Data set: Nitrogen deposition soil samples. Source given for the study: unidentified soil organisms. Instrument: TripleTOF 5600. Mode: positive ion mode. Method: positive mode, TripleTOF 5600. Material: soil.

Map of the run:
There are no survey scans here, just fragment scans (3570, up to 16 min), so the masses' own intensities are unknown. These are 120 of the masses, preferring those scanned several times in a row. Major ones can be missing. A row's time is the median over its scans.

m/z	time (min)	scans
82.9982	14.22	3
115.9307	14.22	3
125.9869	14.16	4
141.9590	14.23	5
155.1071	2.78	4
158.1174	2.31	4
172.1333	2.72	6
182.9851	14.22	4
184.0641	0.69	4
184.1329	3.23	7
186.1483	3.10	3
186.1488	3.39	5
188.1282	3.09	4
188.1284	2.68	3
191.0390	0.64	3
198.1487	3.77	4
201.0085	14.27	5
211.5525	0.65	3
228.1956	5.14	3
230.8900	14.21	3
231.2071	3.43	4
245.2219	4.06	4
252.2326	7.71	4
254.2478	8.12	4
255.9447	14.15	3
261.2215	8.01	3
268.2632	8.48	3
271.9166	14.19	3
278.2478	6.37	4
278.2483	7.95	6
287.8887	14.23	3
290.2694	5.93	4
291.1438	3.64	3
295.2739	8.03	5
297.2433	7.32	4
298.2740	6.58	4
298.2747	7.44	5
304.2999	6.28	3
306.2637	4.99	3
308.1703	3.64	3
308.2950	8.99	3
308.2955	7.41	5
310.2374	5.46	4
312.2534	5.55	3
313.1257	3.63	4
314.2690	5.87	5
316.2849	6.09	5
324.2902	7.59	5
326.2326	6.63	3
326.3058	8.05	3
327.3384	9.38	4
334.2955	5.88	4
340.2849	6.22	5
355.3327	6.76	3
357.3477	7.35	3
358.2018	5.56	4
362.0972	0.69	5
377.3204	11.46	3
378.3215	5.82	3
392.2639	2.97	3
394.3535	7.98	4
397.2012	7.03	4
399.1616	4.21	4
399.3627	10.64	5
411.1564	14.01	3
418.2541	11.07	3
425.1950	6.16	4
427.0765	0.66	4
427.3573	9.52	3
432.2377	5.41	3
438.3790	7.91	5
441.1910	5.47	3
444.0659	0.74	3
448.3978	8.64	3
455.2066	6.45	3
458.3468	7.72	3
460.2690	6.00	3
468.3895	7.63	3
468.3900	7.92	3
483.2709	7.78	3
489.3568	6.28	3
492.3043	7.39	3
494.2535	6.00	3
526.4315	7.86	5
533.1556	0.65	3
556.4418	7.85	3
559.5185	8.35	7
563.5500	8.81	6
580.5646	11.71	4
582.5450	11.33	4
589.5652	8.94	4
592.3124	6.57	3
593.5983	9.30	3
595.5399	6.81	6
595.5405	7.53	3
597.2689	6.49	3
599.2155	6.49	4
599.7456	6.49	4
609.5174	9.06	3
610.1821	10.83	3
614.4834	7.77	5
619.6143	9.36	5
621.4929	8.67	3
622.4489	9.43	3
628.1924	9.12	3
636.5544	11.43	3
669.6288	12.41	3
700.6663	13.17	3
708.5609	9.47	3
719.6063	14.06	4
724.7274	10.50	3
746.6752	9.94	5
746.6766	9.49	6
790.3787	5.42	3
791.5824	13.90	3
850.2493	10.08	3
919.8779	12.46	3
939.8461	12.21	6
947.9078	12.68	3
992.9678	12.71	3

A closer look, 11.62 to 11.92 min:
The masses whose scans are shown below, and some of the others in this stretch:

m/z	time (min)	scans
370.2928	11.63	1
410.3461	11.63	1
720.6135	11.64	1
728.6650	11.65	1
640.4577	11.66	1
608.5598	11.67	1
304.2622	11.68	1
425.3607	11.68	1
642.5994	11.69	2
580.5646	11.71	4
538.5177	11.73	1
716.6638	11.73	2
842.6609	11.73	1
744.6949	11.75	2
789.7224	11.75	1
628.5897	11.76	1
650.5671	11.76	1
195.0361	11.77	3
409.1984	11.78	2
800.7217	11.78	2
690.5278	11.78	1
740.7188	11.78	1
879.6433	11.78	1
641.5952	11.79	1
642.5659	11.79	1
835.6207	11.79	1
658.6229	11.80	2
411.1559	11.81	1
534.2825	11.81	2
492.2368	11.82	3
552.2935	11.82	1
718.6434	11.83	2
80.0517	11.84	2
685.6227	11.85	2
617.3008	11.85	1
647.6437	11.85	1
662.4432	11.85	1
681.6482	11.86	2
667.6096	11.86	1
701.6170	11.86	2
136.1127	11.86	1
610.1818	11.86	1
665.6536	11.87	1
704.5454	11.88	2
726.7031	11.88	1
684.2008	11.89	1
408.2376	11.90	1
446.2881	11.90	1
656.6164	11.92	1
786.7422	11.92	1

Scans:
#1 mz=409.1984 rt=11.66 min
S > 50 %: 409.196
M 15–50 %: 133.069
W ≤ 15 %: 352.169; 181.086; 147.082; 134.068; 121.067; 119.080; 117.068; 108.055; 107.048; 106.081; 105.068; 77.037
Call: Composition C23H30NaO5+; not identified further. Another ion of the same compound would help confirm this.

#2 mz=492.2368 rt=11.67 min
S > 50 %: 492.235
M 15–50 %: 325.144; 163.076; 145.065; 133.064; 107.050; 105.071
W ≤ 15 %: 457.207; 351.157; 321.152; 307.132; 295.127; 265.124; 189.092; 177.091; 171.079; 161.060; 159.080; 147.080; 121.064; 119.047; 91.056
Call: C29H34NO6+; most likely C29H30O6 as [M+NH4]+. No structure assigned.
Assigned peaks: 492.235: C29H34NO6+ (precursor) | 351.157: C22H23O4+ | 325.144: C20H21O4+ | 307.132: C20H19O3+ | 265.124: C18H17O2+ | 189.092: C12H13O2+ | 177.091: C11H13O2+ | 171.079: C12H11O+ | 163.076: C10H11O2+ | 161.060: C10H9O2+ | 159.080: C11H11O+ | 147.080: C10H11O+ | 145.065: C10H9O+ | 133.064: C9H9O+ | 121.064: C8H9O+ | 107.050: C7H7O+ | 105.071: C8H9+
Ranked candidates for C29H30O6 [M+NH4]+: 9% c1ccc(OCC2CO2)c(Cc2cccc(Cc3ccccc3OCC3CO3)c2OCC2CO2)c1 | 6% CC(c1ccc(OCC2CO2)cc1)(c1ccc(OCC2CO2)cc1)c1ccc(OCC2CO2)cc1 | 4% c1cc(OCC2CO2)ccc1Cc1ccc(Cc2ccc(OCC3CO3)cc2)c(OCC2CO2)c1 | 81% not listed

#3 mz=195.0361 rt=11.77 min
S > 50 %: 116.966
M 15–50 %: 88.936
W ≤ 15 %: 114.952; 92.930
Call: Reads as inorganic or metal-containing ion.

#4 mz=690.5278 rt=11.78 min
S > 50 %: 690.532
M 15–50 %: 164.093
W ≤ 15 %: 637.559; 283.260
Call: Best ion formula, uncertain: C41H72NO7+. This scan alone may not settle the call.
Assigned peaks: 690.532: C41H72NO7+ (precursor) | 164.093: C6H14NO4+

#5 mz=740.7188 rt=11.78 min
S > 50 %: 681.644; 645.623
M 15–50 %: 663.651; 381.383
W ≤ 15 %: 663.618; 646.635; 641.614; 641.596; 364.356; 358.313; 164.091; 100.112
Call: Mass differences fit C3H9N to 681.644. Fragments with one fitting formula: 100.112 C6H14N+. Candidate ion formulas, none certain: C46H94NO5+, score 0.14. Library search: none.

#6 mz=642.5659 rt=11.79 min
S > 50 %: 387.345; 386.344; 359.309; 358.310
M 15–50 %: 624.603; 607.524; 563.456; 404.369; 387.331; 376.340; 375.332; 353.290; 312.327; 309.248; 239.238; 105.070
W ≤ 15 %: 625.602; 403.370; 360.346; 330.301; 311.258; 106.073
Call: Best ion formula, uncertain: C38H76NO6+.
Assigned peaks: 387.345: C23H47O4+ | 376.340: C21H46NO4+ | 360.346: C21H46NO3+ | 330.301: C19H40NO3+ | 312.327: C20H42NO+ | 311.258: C19H35O3+ | 239.238: C16H31O+ | 105.070: C8H9+

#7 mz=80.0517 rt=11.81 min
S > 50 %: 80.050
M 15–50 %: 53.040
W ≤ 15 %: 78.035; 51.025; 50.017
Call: Composition C5H6N+; not identified further.

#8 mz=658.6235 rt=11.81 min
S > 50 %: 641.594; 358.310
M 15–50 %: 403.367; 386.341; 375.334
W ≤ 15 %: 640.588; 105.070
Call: Best ion formula, uncertain: C42H80N3O2+.
Assigned peaks: 641.594: C42H77N2O2+ (NH3 lost) | 403.367: C26H47N2O+ | 386.341: C26H44NO+ | 358.310: C24H40NO+ | 105.070: C8H9+
Ranked candidates for C42H76N2O2 [M+NH4]+: 20% CCCCCCCCCCCCCCCCCC(=O)NCc1cccc(CNC(=O)CCCCCCCCCCCCCCC)c1 (in silico) | 80% not listed

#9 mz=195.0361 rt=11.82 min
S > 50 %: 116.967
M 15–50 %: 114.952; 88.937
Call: Reads as inorganic or metal-containing ion.

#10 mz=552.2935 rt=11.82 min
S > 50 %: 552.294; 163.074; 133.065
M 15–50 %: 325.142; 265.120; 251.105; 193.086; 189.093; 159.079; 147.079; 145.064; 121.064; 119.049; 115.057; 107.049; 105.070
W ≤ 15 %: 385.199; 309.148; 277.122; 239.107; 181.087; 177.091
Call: Best ion formula, uncertain: C32H42NO7+.
Assigned peaks: 552.294: C32H42NO7+ (precursor) | 385.199: C23H29O5+ | 325.142: C20H21O4+ | 309.148: C20H21O3+ | 277.122: C19H17O2+ | 251.105: C17H15O2+ | 239.107: C16H15O2+ | 193.086: C11H13O3+ | 181.087: C10H13O3+ | 177.091: C11H13O2+ | 163.074: C10H11O2+ | 147.079: C10H11O+ | 145.064: C10H9O+ | 133.065: C9H9O+ | 121.064: C8H9O+ | 119.049: C8H7O+ | 107.049: C7H7O+ | 105.070: C8H9+

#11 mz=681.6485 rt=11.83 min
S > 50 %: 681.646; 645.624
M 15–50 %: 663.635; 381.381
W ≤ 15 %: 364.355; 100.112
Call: C42H85N2O4+; most likely C42H84N2O4 as [M+H]+. No structure assigned.

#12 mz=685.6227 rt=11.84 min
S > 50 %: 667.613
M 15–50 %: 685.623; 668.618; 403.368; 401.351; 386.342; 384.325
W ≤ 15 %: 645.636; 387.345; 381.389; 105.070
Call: C44H81N2O3+; most likely C44H80N2O3 as [M+H]+. No structure assigned. Likely class: Fatty Acyls.
Assigned peaks: 685.623: C44H81N2O3+ (precursor) | 667.613: C44H79N2O2+ (H2O lost) | 403.368: C26H47N2O+ | 401.351: C26H45N2O+ | 386.342: C26H44NO+ | 384.325: C26H42NO+ | 105.070: C8H9+
Ranked candidates for C44H80N2O3 [M+H]+: 12% CCCCCCCCCCCCCCCCCC(=O)NCc1cccc(CNC(=O)CCCCCCCCCCC(O)CCCCCC)c1 | 3% CCCCCCCCCCCCCCCCCC(=O)NCc1cccc(CNC(=O)CCCCCCCCCCCCCCCCCO)c1 (in silico) | 85% not listed

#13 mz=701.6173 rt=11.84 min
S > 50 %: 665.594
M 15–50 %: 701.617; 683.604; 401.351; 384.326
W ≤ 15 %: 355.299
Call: Tentatively CCCCCCC(O)CCCCCCCCCCC(=O)NCc1cccc(CNC(=O)CCCCCCCCCCC(O)CCCCCC)c1 or a related isomer (C44H80N2O4, [M+H]+).
Assigned peaks: 701.617: C44H81N2O4+ (precursor) | 683.604: C44H79N2O3+ (H2O lost) | 665.594: C44H77N2O2+ (2 H2O lost) | 401.351: C26H45N2O+ | 384.326: C26H42NO+

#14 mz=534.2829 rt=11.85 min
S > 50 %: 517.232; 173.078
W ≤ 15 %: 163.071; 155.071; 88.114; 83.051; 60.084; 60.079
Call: Best ion formula, uncertain: C32H40NO6+. Another ion of the same compound would help confirm this. Much of the strong signal is not assigned to this ion.

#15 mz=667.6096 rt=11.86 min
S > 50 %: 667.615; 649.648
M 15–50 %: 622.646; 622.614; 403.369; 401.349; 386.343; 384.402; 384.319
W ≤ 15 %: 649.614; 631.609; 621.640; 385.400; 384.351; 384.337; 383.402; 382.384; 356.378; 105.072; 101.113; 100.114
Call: Best ion formula, uncertain: C44H79N2O2+. Another ion of the same compound would help confirm this.

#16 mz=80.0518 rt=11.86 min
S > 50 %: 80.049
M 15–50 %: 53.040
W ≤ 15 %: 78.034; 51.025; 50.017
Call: Composition C5H6N+; not identified further.

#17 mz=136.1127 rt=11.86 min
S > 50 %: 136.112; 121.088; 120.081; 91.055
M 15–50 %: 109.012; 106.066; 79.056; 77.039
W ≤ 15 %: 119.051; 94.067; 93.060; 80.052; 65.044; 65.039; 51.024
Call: Composition C9H14N+; not identified further.
Assigned peaks: 136.112: C9H14N+ (precursor) | 120.081: C8H10N+ (CH4 lost) | 106.066: C7H8N+ (C2H6 lost) | 91.055: C7H7+ (C2H7N lost) | 79.056: C6H7+ (C3H7N lost) | 77.039: C6H5+ (C3H9N lost) | 65.039: C5H5+ (C4H9N lost)

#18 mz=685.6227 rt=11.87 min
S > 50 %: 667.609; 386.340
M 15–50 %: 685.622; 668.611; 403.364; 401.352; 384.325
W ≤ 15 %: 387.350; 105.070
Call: Best ion formula, uncertain: C44H81N2O3+.
Assigned peaks: 685.622: C44H81N2O3+ (precursor) | 667.609: C44H79N2O2+ (H2O lost) | 401.352: C26H45N2O+ | 386.340: C26H44NO+ | 384.325: C26H42NO+ | 105.070: C8H9+
Ranked candidates for C44H80N2O3 [M+H]+: 13% CCCCCCCCCCCCCCCCCC(=O)NCc1cccc(CNC(=O)CCCCCCCCCCC(O)CCCCCC)c1 | 87% not listed

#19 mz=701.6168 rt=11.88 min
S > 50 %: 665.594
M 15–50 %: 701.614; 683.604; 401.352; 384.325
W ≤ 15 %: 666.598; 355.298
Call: Tentatively CCCCCCC(O)CCCCCCCCCCC(=O)NCc1cccc(CNC(=O)CCCCCCCCCCC(O)CCCCCC)c1 or a related isomer (C44H80N2O4, [M+H]+). Likely class: Fatty Acyls.
Assigned peaks: 701.614: C44H81N2O4+ (precursor) | 683.604: C44H79N2O3+ (H2O lost) | 665.594: C44H77N2O2+ (2 H2O lost) | 401.352: C26H45N2O+ | 384.325: C26H42NO+

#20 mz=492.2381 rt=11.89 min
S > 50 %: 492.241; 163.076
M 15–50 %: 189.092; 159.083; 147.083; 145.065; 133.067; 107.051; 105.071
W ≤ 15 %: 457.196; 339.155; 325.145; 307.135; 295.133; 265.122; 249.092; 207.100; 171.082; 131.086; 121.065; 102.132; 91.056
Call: C29H34NO6+; most likely C29H30O6 as [M+NH4]+. No structure assigned.
Assigned peaks: 492.241: C29H34NO6+ (precursor) | 325.145: C20H21O4+ | 307.135: C20H19O3+ | 295.133: C19H19O3+ | 265.122: C18H17O2+ | 249.092: C17H13O2+ | 189.092: C12H13O2+ | 171.082: C12H11O+ | 163.076: C10H11O2+ | 145.065: C10H9O+ | 131.086: C10H11+ | 121.065: C8H9O+ | 105.071: C8H9+
Ranked candidates for C29H30O6 [M+NH4]+: 9% c1ccc(OCC2CO2)c(Cc2cccc(Cc3ccccc3OCC3CO3)c2OCC2CO2)c1 | 6% CC(c1ccc(OCC2CO2)cc1)(c1ccc(OCC2CO2)cc1)c1ccc(OCC2CO2)cc1 | 4% c1cc(OCC2CO2)ccc1Cc1ccc(Cc2ccc(OCC3CO3)cc2)c(OCC2CO2)c1 | 81% not listed

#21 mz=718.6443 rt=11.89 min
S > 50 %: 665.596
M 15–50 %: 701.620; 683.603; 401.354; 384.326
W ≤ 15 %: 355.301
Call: C44H84N3O4+; most likely C44H80N2O4 as [M+NH4]+. No structure assigned.
Assigned peaks: 701.620: C44H81N2O4+ (NH3 lost) | 665.596: C44H77N2O2+ (2 H2O + NH3 lost) | 401.354: C26H45N2O+ | 384.326: C26H42NO+ | 355.301: C25H39O+

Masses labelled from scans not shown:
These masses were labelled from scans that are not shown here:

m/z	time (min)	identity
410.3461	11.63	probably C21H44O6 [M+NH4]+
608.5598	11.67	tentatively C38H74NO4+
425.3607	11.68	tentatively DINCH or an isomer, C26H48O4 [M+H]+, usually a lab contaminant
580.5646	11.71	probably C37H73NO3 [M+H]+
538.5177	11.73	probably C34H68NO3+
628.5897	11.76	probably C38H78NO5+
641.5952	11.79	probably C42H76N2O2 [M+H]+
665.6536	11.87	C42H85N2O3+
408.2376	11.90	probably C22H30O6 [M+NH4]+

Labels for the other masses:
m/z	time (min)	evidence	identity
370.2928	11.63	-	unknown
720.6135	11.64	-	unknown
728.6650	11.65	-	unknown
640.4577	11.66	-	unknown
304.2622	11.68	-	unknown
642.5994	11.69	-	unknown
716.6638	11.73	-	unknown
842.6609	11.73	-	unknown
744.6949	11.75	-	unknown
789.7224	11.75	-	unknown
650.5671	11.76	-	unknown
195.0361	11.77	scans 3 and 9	probably an inorganic or metal-containing ion
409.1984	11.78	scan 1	probably C23H30NaO5+
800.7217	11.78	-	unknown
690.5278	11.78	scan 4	tentatively C41H72NO7+
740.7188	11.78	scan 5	unknown
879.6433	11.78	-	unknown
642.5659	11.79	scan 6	tentatively C38H76NO6+
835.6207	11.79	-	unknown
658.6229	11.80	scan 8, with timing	probably [M+NH4]+ of the molecule that gives 641.5952 (C42H76N2O2)
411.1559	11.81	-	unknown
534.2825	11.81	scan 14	tentatively C32H40NO6+ (the spectrum may be mixed)
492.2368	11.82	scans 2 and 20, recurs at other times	probably C29H30O6 [M+NH4]+ (perhaps background, or a peak's tail)
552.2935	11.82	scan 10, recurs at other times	tentatively C32H42NO7+ (perhaps background, or a peak's tail)
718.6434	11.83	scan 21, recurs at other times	probably C44H80N2O4 [M+NH4]+ (perhaps background, or a peak's tail)
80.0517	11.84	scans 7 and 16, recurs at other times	probably C5H6N+ (perhaps background, or a peak's tail)
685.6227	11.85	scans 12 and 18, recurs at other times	probably C44H80N2O3 [M+H]+ (perhaps background, or a peak's tail)
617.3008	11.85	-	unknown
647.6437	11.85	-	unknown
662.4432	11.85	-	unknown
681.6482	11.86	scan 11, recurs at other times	probably C42H84N2O4 [M+H]+ (perhaps background, or a peak's tail)
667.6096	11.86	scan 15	tentatively C44H79N2O2+
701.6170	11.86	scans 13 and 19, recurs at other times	tentatively CCCCCCC(O)CCCCCCCCCCC(=O)NCc1cccc(CNC(=O)CCCCCCCCCCC(O)CCCCCC)c1 or an isomer, C44H80N2O4 [M+H]+, usually a lab contaminant (perhaps background, or a peak's tail)
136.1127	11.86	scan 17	C9H14N+
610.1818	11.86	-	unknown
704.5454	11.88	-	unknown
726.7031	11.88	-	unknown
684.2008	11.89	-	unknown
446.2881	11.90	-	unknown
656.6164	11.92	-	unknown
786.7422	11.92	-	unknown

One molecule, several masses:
- At 11.79 min, 2 masses probably come from one molecule, C42H76N2O2: 641.5952 [M+H]+ and 658.6229 [M+NH4]+.